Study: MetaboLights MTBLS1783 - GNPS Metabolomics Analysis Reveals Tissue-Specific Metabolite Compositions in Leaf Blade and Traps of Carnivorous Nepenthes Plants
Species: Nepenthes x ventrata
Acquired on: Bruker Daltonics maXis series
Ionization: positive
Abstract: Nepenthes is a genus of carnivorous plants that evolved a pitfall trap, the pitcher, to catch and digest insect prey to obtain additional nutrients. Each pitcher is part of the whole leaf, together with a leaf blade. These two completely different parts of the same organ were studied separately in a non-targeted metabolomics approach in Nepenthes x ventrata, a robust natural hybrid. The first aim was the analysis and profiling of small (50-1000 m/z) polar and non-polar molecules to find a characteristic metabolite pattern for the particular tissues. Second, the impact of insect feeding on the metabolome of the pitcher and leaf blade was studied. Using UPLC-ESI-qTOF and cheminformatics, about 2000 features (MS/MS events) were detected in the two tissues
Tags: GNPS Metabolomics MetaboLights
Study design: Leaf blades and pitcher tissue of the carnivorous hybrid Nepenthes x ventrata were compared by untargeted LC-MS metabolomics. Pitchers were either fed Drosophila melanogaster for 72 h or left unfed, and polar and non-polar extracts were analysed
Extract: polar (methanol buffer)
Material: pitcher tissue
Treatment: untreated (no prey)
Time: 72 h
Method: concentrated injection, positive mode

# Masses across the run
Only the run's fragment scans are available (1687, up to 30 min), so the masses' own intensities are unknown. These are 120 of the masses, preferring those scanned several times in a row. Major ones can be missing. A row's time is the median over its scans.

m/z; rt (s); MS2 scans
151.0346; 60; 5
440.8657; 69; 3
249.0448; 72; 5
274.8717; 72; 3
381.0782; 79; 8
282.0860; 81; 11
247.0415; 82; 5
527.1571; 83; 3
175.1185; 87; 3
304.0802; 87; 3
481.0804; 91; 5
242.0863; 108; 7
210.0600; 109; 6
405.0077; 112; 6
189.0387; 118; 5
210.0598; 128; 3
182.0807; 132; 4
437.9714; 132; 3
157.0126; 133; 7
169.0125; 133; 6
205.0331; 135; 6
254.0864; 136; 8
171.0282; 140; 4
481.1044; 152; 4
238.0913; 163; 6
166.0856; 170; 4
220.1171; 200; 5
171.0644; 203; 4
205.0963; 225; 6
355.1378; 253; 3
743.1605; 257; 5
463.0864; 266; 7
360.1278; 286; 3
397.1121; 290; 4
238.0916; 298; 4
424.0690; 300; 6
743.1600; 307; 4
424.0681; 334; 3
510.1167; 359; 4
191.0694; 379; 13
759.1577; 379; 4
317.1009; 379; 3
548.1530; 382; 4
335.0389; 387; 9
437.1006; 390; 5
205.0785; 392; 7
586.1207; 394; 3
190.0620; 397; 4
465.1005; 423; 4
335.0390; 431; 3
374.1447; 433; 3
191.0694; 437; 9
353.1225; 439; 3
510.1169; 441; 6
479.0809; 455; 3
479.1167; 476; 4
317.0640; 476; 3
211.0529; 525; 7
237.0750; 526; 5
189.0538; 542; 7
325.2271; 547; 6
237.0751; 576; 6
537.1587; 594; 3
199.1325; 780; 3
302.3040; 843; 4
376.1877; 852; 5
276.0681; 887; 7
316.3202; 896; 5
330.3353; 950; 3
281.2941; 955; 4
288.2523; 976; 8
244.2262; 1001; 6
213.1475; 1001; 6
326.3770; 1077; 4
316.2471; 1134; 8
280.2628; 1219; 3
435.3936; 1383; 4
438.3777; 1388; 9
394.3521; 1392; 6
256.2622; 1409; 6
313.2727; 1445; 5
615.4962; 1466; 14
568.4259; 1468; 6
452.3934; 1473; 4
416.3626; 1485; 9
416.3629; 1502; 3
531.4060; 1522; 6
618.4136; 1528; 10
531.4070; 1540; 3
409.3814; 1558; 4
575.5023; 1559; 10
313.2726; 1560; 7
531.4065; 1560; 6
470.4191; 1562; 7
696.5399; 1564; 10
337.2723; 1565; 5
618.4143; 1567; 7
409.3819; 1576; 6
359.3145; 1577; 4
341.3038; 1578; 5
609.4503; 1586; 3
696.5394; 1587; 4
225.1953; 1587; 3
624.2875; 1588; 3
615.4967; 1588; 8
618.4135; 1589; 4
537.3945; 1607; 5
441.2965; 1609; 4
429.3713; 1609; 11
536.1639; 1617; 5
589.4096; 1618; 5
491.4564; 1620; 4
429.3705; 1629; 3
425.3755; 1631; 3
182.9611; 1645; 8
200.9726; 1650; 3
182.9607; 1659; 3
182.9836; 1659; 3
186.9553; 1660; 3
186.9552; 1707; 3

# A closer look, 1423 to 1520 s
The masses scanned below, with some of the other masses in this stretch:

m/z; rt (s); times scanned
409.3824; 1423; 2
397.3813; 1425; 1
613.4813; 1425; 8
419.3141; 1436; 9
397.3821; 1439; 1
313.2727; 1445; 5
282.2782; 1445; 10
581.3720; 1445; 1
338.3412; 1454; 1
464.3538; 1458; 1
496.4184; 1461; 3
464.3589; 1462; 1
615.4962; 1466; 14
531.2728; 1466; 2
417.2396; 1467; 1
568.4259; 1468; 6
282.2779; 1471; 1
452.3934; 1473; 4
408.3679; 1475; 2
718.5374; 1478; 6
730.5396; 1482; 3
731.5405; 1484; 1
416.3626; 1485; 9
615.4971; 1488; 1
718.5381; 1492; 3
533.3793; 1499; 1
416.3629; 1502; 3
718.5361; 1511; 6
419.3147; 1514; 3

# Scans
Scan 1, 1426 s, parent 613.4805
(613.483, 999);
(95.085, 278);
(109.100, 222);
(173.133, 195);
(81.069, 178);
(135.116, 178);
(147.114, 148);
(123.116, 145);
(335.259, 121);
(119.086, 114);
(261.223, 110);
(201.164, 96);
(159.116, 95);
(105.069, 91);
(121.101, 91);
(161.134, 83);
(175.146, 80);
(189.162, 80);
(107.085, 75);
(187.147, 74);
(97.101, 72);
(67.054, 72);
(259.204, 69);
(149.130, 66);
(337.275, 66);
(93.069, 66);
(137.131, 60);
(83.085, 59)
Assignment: Ion formula C39H65O5+; adduct and structure open. Estimated probability 0.99.
Peaks:
- 613.483 C39H65O5+ (precursor)
- 337.275 C21H37O3+
- 335.259 C21H35O3+
- 261.223 C18H29O+
- 259.204 C18H27O+
- 201.164 C15H21+
- 187.147 C14H19+
- 175.146 C13H19+
- 173.133 C13H17+
- 159.116 C12H15+
- 137.131 C10H17+
- 135.116 C10H15+
- 123.116 C9H15+
- 121.101 C9H13+
- 119.086 C9H11+
- 109.100 C8H13+
- 107.085 C8H11+
- 105.069 C8H9+
- 97.101 C7H13+
- 95.085 C7H11+
- 93.069 C7H9+
- 83.085 C6H11+
- 81.069 C6H9+
- 67.054 C5H7+

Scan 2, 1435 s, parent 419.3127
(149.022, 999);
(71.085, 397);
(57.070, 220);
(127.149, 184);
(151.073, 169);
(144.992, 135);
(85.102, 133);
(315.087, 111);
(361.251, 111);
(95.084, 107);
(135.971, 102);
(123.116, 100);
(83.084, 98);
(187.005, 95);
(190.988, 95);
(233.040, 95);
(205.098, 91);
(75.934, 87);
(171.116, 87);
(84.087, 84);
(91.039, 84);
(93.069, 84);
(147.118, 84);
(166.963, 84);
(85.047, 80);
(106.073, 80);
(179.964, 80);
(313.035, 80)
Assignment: Ion formula C26H43O4+; adduct and structure open. Estimated probability 0.99.
Peaks:
- 171.116 C13H15+
- 149.022 C8H5O3+
- 123.116 C9H15+
- 95.084 C7H11+
- 93.069 C7H9+
- 91.039 C3H7O3+
- 85.102 C6H13+
- 83.084 C6H11+
- 71.085 C5H11+
- 57.070 C4H9+

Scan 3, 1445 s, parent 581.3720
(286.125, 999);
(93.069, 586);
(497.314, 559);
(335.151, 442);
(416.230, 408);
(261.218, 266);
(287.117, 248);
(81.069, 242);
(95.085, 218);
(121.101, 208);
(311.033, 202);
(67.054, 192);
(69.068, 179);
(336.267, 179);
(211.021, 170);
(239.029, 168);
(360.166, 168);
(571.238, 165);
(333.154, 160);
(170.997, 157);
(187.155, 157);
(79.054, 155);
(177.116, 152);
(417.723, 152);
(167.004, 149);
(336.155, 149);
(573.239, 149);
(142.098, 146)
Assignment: Small ions: 121.101 C9H13+, 95.085 C7H11+, 93.069 C7H9+, 79.054 C6H7+, 67.054 C5H7+.

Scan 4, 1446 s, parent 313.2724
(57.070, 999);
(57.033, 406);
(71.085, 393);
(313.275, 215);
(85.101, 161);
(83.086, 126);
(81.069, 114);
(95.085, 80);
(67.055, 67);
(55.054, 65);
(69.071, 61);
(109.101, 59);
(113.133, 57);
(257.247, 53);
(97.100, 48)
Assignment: Ion formula C19H37O3+; adduct and structure open. Estimated probability 1.00.
Peaks:
- 313.275 C19H37O3+ (precursor)
- 257.247 C16H33O2+ (C3H4O lost)
- 113.133 C8H17+
- 109.101 C8H13+
- 95.085 C7H11+
- 85.101 C6H13+
- 83.086 C6H11+
- 81.069 C6H9+
- 71.085 C5H11+
- 69.071 C5H9+
- 67.055 C5H7+
- 57.070 C4H9+
- 57.033 C3H5O+
- 55.054 C4H7+

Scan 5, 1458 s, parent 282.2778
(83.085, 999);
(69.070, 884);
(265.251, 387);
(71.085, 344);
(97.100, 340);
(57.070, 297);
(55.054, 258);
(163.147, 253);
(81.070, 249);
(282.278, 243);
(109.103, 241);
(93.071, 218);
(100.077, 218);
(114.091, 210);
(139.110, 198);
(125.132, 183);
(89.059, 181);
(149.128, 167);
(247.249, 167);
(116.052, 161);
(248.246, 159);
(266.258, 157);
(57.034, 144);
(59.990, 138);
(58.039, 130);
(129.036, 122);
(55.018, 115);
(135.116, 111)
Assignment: A weak lead: FA 18:1 amide, C18H35NO, [M+H]+. Estimated probability 0.56.
Peaks:
- 282.278 C18H36NO+ (precursor)
- 265.251 C18H33O+ (NH3 lost)
- 135.116 C10H15+
- 125.132 C9H17+
- 114.091 C6H12NO+
- 97.100 C7H13+
- 83.085 C6H11+
- 81.070 C6H9+
- 71.085 C5H11+
- 69.070 C5H9+
- 57.070 C4H9+
- 57.034 C3H5O+
- 55.054 C4H7+
- 55.018 C3H3O+

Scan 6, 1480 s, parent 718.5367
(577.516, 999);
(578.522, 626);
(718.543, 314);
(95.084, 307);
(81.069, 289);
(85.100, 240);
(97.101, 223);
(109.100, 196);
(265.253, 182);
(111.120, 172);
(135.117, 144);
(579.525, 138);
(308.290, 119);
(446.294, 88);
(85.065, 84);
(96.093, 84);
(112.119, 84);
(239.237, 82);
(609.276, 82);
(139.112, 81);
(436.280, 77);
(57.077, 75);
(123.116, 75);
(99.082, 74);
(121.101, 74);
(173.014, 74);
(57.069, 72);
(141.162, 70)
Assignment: Lipid: PE 34:1 (C39H76NO8P, [M+H]+). Only the total of carbons and double bonds is known.
Peaks:
- 718.543 C39H77NO8P+ (precursor)
- 578.522 C33H73NO4P+
- 577.516 C37H69O4+
- 436.280 C21H43NO6P+
- 265.253 C18H33O+
- 239.237 C16H31O+
- 139.112 C9H15O+
- 135.117 C10H15+
- 123.116 C9H15+
- 121.101 C9H13+
- 109.100 C8H13+
- 97.101 C7H13+
- 85.100 C6H13+
- 85.065 C5H9O+
- 81.069 C6H9+
- 57.069 C4H9+

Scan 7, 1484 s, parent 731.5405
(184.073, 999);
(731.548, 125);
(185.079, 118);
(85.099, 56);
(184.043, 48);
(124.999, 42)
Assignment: Probably PC 32:2, C40H76NO8P, as [M+H]+. What was isolated is the M+1 isotope of that ion. Estimated probability 0.82.

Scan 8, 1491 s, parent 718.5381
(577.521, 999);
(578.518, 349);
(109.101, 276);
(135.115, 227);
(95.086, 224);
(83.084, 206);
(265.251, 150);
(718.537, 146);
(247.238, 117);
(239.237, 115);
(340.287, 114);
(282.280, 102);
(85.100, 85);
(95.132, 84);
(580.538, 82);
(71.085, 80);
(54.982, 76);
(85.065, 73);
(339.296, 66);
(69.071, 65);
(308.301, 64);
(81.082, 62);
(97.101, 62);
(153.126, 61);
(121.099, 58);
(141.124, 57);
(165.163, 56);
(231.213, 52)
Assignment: Level 3: PE 34:1 | C39H76NO8P | [M+H]+. Sum composition; the individual chains are not resolved.
Peaks:
- 718.537 C39H77NO8P+ (precursor)
- 577.521 C37H69O4+
- 282.280 C18H36NO+
- 265.251 C18H33O+
- 239.237 C16H31O+
- 165.163 C12H21+
- 153.126 C10H17O+
- 135.115 C10H15+
- 109.101 C8H13+
- 97.101 C7H13+
- 95.086 C7H11+
- 85.065 C5H9O+
- 83.084 C6H11+
- 71.085 C5H11+
- 69.071 C5H9+

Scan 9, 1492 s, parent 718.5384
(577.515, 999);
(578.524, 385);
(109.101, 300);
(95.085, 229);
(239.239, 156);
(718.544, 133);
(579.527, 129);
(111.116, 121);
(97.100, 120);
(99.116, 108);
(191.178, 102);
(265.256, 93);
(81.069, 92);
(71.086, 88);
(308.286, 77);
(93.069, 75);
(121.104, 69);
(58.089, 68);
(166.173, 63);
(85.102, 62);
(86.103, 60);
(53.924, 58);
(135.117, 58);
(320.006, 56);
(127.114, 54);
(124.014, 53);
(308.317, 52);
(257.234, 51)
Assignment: Fragments are those of a phosphatidylethanolamine. Mass fits PE 34:1, C39H76NO8P, as [M+H]+. Only the total of carbons and double bonds is known.
Peaks:
- 718.544 C39H77NO8P+ (precursor)
- 578.524 C33H73NO4P+
- 577.515 C37H69O4+
- 191.178 C14H23+
- 135.117 C10H15+
- 124.014 C2H7NO3P+
- 111.116 C8H15+
- 109.101 C8H13+
- 99.116 C7H15+
- 97.100 C7H13+
- 95.085 C7H11+
- 93.069 C7H9+
- 85.102 C6H13+
- 81.069 C6H9+
- 71.086 C5H11+

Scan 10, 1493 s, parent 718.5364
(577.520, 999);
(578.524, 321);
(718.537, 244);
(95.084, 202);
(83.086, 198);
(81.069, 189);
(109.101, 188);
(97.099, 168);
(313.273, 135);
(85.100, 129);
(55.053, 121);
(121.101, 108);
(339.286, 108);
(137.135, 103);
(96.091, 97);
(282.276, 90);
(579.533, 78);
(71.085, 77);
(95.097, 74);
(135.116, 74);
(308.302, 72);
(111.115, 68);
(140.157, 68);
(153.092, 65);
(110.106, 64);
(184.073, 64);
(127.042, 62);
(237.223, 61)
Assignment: Ion formula C39H77NO8P+; adduct and structure open. Estimated probability 0.99.
Peaks:
- 718.537 C39H77NO8P+ (precursor)
- 579.533 C37H71O4+
- 577.520 C37H69O4+
- 339.286 C21H39O3+
- 313.273 C19H37O3+
- 282.276 C18H36NO+
- 184.073 C5H15NO4P+
- 153.092 C9H13O2+
- 135.116 C10H15+
- 121.101 C9H13+
- 111.115 C8H15+
- 109.101 C8H13+
- 95.084 C7H11+
- 85.100 C6H13+
- 83.086 C6H11+
- 81.069 C6H9+
- 71.085 C5H11+

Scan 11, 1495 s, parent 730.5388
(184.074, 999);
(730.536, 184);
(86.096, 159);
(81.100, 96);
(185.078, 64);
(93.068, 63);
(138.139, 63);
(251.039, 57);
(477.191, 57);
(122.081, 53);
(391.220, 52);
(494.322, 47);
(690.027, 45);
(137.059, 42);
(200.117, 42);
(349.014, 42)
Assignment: phosphatidylcholine; PC 32:2; C40H76NO8P; [M+H]+. Only the total of carbons and double bonds is known.
Peaks:
- 730.536 C40H77NO8P+ (precursor)
- 494.322 C24H49NO7P+
- 137.059 C8H9O2+
- 122.081 C4H12NO3+
- 93.068 C7H9+
- 86.096 C5H12N+

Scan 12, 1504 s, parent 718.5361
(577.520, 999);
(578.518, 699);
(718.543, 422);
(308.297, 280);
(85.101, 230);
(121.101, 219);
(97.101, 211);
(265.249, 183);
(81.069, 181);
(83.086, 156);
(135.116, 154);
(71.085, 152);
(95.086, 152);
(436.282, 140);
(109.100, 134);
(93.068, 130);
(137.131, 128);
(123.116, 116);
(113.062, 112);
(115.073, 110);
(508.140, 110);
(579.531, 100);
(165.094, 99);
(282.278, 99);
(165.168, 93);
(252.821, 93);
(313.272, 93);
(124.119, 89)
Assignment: Level 3: PE 34:1 | C39H76NO8P | [M+H]+.
Peaks:
- 718.543 C39H77NO8P+ (precursor)
- 579.531 C37H71O4+
- 577.520 C37H69O4+
- 436.282 C21H43NO6P+
- 313.272 C19H37O3+
- 282.278 C18H36NO+
- 137.131 C10H17+
- 135.116 C10H15+
- 123.116 C9H15+
- 121.101 C9H13+
- 109.100 C8H13+
- 97.101 C7H13+
- 95.086 C7H11+
- 85.101 C6H13+
- 83.086 C6H11+
- 81.069 C6H9+
- 71.085 C5H11+

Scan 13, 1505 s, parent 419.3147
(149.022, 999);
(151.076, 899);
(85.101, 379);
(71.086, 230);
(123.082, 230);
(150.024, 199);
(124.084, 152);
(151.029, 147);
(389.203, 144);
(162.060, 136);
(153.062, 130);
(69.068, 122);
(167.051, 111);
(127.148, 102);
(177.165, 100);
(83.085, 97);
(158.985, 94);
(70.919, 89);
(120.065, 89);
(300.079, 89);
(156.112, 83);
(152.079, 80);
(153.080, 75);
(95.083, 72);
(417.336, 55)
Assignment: Ion formula C26H43O4+; adduct and structure open. Estimated probability 0.98.
Structure candidates for C26H42O4 [M+H]+, most likely first:
- Diisononyl phthalate, CC(C)CCCCCCOC(=O)c1ccccc1C(=O)OCCCCCCC(C)C (0.12)
- Octyl decyl phthalate, CCCCCCCCCCOC(=O)c1ccccc1C(=O)OCCCCCCCC (0.04)
- none of these (0.84)
Peaks:
- 151.076 C9H11O2+
- 149.022 C8H5O3+
- 127.148 C9H19+
- 85.101 C6H13+
- 83.085 C6H11+
- 71.086 C5H11+

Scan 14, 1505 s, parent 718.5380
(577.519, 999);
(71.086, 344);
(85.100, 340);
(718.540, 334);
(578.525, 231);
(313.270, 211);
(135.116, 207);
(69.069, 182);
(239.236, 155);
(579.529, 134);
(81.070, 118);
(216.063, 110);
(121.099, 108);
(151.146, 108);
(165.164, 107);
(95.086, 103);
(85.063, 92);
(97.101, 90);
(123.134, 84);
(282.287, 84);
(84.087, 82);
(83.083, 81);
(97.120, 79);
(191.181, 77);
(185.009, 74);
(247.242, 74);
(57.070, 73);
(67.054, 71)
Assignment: Ion formula C39H77NO8P+; adduct and structure open. Estimated probability 0.98.
Peaks:
- 718.540 C39H77NO8P+ (precursor)
- 578.525 C33H73NO4P+
- 577.519 C37H69O4+
- 247.242 C18H31+
- 239.236 C16H31O+
- 165.164 C12H21+
- 135.116 C10H15+
- 97.101 C7H13+
- 95.086 C7H11+
- 85.100 C6H13+
- 81.070 C6H9+
- 71.086 C5H11+
- 69.069 C5H9+
- 67.054 C5H7+
- 57.070 C4H9+

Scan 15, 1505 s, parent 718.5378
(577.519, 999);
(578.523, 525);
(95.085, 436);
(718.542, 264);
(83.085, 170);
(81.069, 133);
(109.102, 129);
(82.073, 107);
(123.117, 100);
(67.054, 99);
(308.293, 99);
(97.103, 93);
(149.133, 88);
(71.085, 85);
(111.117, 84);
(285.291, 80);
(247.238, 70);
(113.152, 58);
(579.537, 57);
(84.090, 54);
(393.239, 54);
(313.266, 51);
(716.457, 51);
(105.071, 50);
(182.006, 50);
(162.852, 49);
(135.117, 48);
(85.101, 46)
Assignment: Fragments are those of a phosphatidylethanolamine. Mass fits PE 34:1, C39H76NO8P, as [M+H]+. Sum composition; the individual chains are not resolved.
Peaks:
- 718.542 C39H77NO8P+ (precursor)
- 579.537 C37H71O4+
- 578.523 C33H73NO4P+
- 577.519 C37H69O4+
- 308.293 C20H38NO+
- 149.133 C11H17+
- 135.117 C10H15+
- 123.117 C9H15+
- 111.117 C8H15+
- 109.102 C8H13+
- 105.071 C8H9+
- 95.085 C7H11+
- 85.101 C6H13+
- 83.085 C6H11+
- 81.069 C6H9+
- 71.085 C5H11+
- 67.054 C5H7+

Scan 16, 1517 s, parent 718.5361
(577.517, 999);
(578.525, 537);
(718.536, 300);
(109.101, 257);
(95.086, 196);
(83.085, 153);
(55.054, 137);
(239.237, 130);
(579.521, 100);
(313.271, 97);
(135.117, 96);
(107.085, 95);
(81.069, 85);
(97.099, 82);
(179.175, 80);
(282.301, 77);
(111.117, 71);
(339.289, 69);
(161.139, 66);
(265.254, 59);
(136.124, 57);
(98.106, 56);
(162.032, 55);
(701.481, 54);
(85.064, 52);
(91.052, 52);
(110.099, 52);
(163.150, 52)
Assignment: PE 34:1, C39H76NO8P, [M+H]+; phosphatidylethanolamine by its class-specific fragments. Sum composition; the individual chains are not resolved.
Peaks:
- 718.536 C39H77NO8P+ (precursor)
- 578.525 C33H73NO4P+
- 577.517 C37H69O4+
- 339.289 C21H39O3+
- 313.271 C19H37O3+
- 239.237 C16H31O+
- 162.032 C5H9NO3P+
- 135.117 C10H15+
- 111.117 C8H15+
- 109.101 C8H13+
- 107.085 C8H11+
- 95.086 C7H11+
- 85.064 C5H9O+
- 83.085 C6H11+
- 81.069 C6H9+
- 55.054 C4H7+

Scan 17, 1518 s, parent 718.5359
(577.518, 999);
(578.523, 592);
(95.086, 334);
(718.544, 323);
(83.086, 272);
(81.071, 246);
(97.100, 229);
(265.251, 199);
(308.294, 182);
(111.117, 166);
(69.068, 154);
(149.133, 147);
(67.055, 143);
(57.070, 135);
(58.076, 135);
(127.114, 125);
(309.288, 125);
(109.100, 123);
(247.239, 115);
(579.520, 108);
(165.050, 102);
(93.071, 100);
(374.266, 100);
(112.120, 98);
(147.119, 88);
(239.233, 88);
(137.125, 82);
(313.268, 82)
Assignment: Ion formula C39H77NO8P+; adduct and structure open. Estimated probability 0.99. Likely class: Glycerophospholipids.
Peaks:
- 718.544 C39H77NO8P+ (precursor)
- 578.523 C33H73NO4P+
- 577.518 C37H69O4+
- 308.294 C20H38NO+
- 265.251 C18H33O+
- 149.133 C11H17+
- 111.117 C8H15+
- 109.100 C8H13+
- 97.100 C7H13+
- 95.086 C7H11+
- 93.071 C7H9+
- 83.086 C6H11+
- 67.055 C5H7+
- 57.070 C4H9+

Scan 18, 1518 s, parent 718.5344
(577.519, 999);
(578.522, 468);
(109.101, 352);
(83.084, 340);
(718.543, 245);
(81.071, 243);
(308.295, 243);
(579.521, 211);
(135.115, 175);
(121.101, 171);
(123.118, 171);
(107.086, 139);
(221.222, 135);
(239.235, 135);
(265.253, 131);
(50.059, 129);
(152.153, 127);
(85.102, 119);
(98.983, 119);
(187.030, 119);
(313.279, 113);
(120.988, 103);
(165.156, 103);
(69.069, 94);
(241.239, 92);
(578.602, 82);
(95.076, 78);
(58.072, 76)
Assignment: Ion formula C39H77NO8P+; adduct and structure open. Estimated probability 0.98.
Peaks:
- 718.543 C39H77NO8P+ (precursor)
- 577.519 C37H69O4+
- 308.295 C20H38NO+
- 265.253 C18H33O+
- 239.235 C16H31O+
- 135.115 C10H15+
- 121.101 C9H13+
- 109.101 C8H13+
- 107.086 C8H11+
- 85.102 C6H13+
- 81.071 C6H9+
- 69.069 C5H9+

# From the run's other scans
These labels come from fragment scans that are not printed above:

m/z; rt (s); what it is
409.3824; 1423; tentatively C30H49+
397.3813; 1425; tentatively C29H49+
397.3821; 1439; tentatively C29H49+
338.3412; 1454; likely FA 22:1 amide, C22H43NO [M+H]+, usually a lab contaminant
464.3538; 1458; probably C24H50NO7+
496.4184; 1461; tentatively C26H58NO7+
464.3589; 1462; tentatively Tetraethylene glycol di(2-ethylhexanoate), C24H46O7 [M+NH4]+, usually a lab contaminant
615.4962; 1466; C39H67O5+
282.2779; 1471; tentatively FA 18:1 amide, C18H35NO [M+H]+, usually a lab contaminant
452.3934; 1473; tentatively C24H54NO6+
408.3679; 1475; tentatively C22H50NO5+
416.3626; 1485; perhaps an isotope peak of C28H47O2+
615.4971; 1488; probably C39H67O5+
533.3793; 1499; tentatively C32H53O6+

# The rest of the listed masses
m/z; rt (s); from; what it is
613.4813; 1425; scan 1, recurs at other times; C39H65O5+ (perhaps background, or a peak's tail)
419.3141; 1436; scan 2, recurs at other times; C26H43O4+ (perhaps background, or a peak's tail)
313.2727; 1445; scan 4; C19H37O3+
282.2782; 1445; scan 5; tentatively FA 18:1 amide, C18H35NO [M+H]+, usually a lab contaminant
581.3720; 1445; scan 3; unknown
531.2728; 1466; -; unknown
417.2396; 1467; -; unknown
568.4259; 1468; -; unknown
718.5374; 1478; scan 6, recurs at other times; PE 34:1, C39H76NO8P [M+H]+ (perhaps background, or a peak's tail)
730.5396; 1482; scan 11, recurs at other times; PC 32:2, C40H76NO8P [M+H]+ (perhaps background, or a peak's tail)
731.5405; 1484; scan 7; perhaps an isotope peak of C40H77NO8P+
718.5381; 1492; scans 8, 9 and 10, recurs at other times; PE 34:1, C39H76NO8P [M+H]+ (perhaps background, or a peak's tail)
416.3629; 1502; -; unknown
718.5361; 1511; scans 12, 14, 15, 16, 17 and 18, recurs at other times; PE 34:1, C39H76NO8P [M+H]+ (perhaps background, or a peak's tail)
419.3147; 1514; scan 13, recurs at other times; C26H43O4+ (perhaps background, or a peak's tail)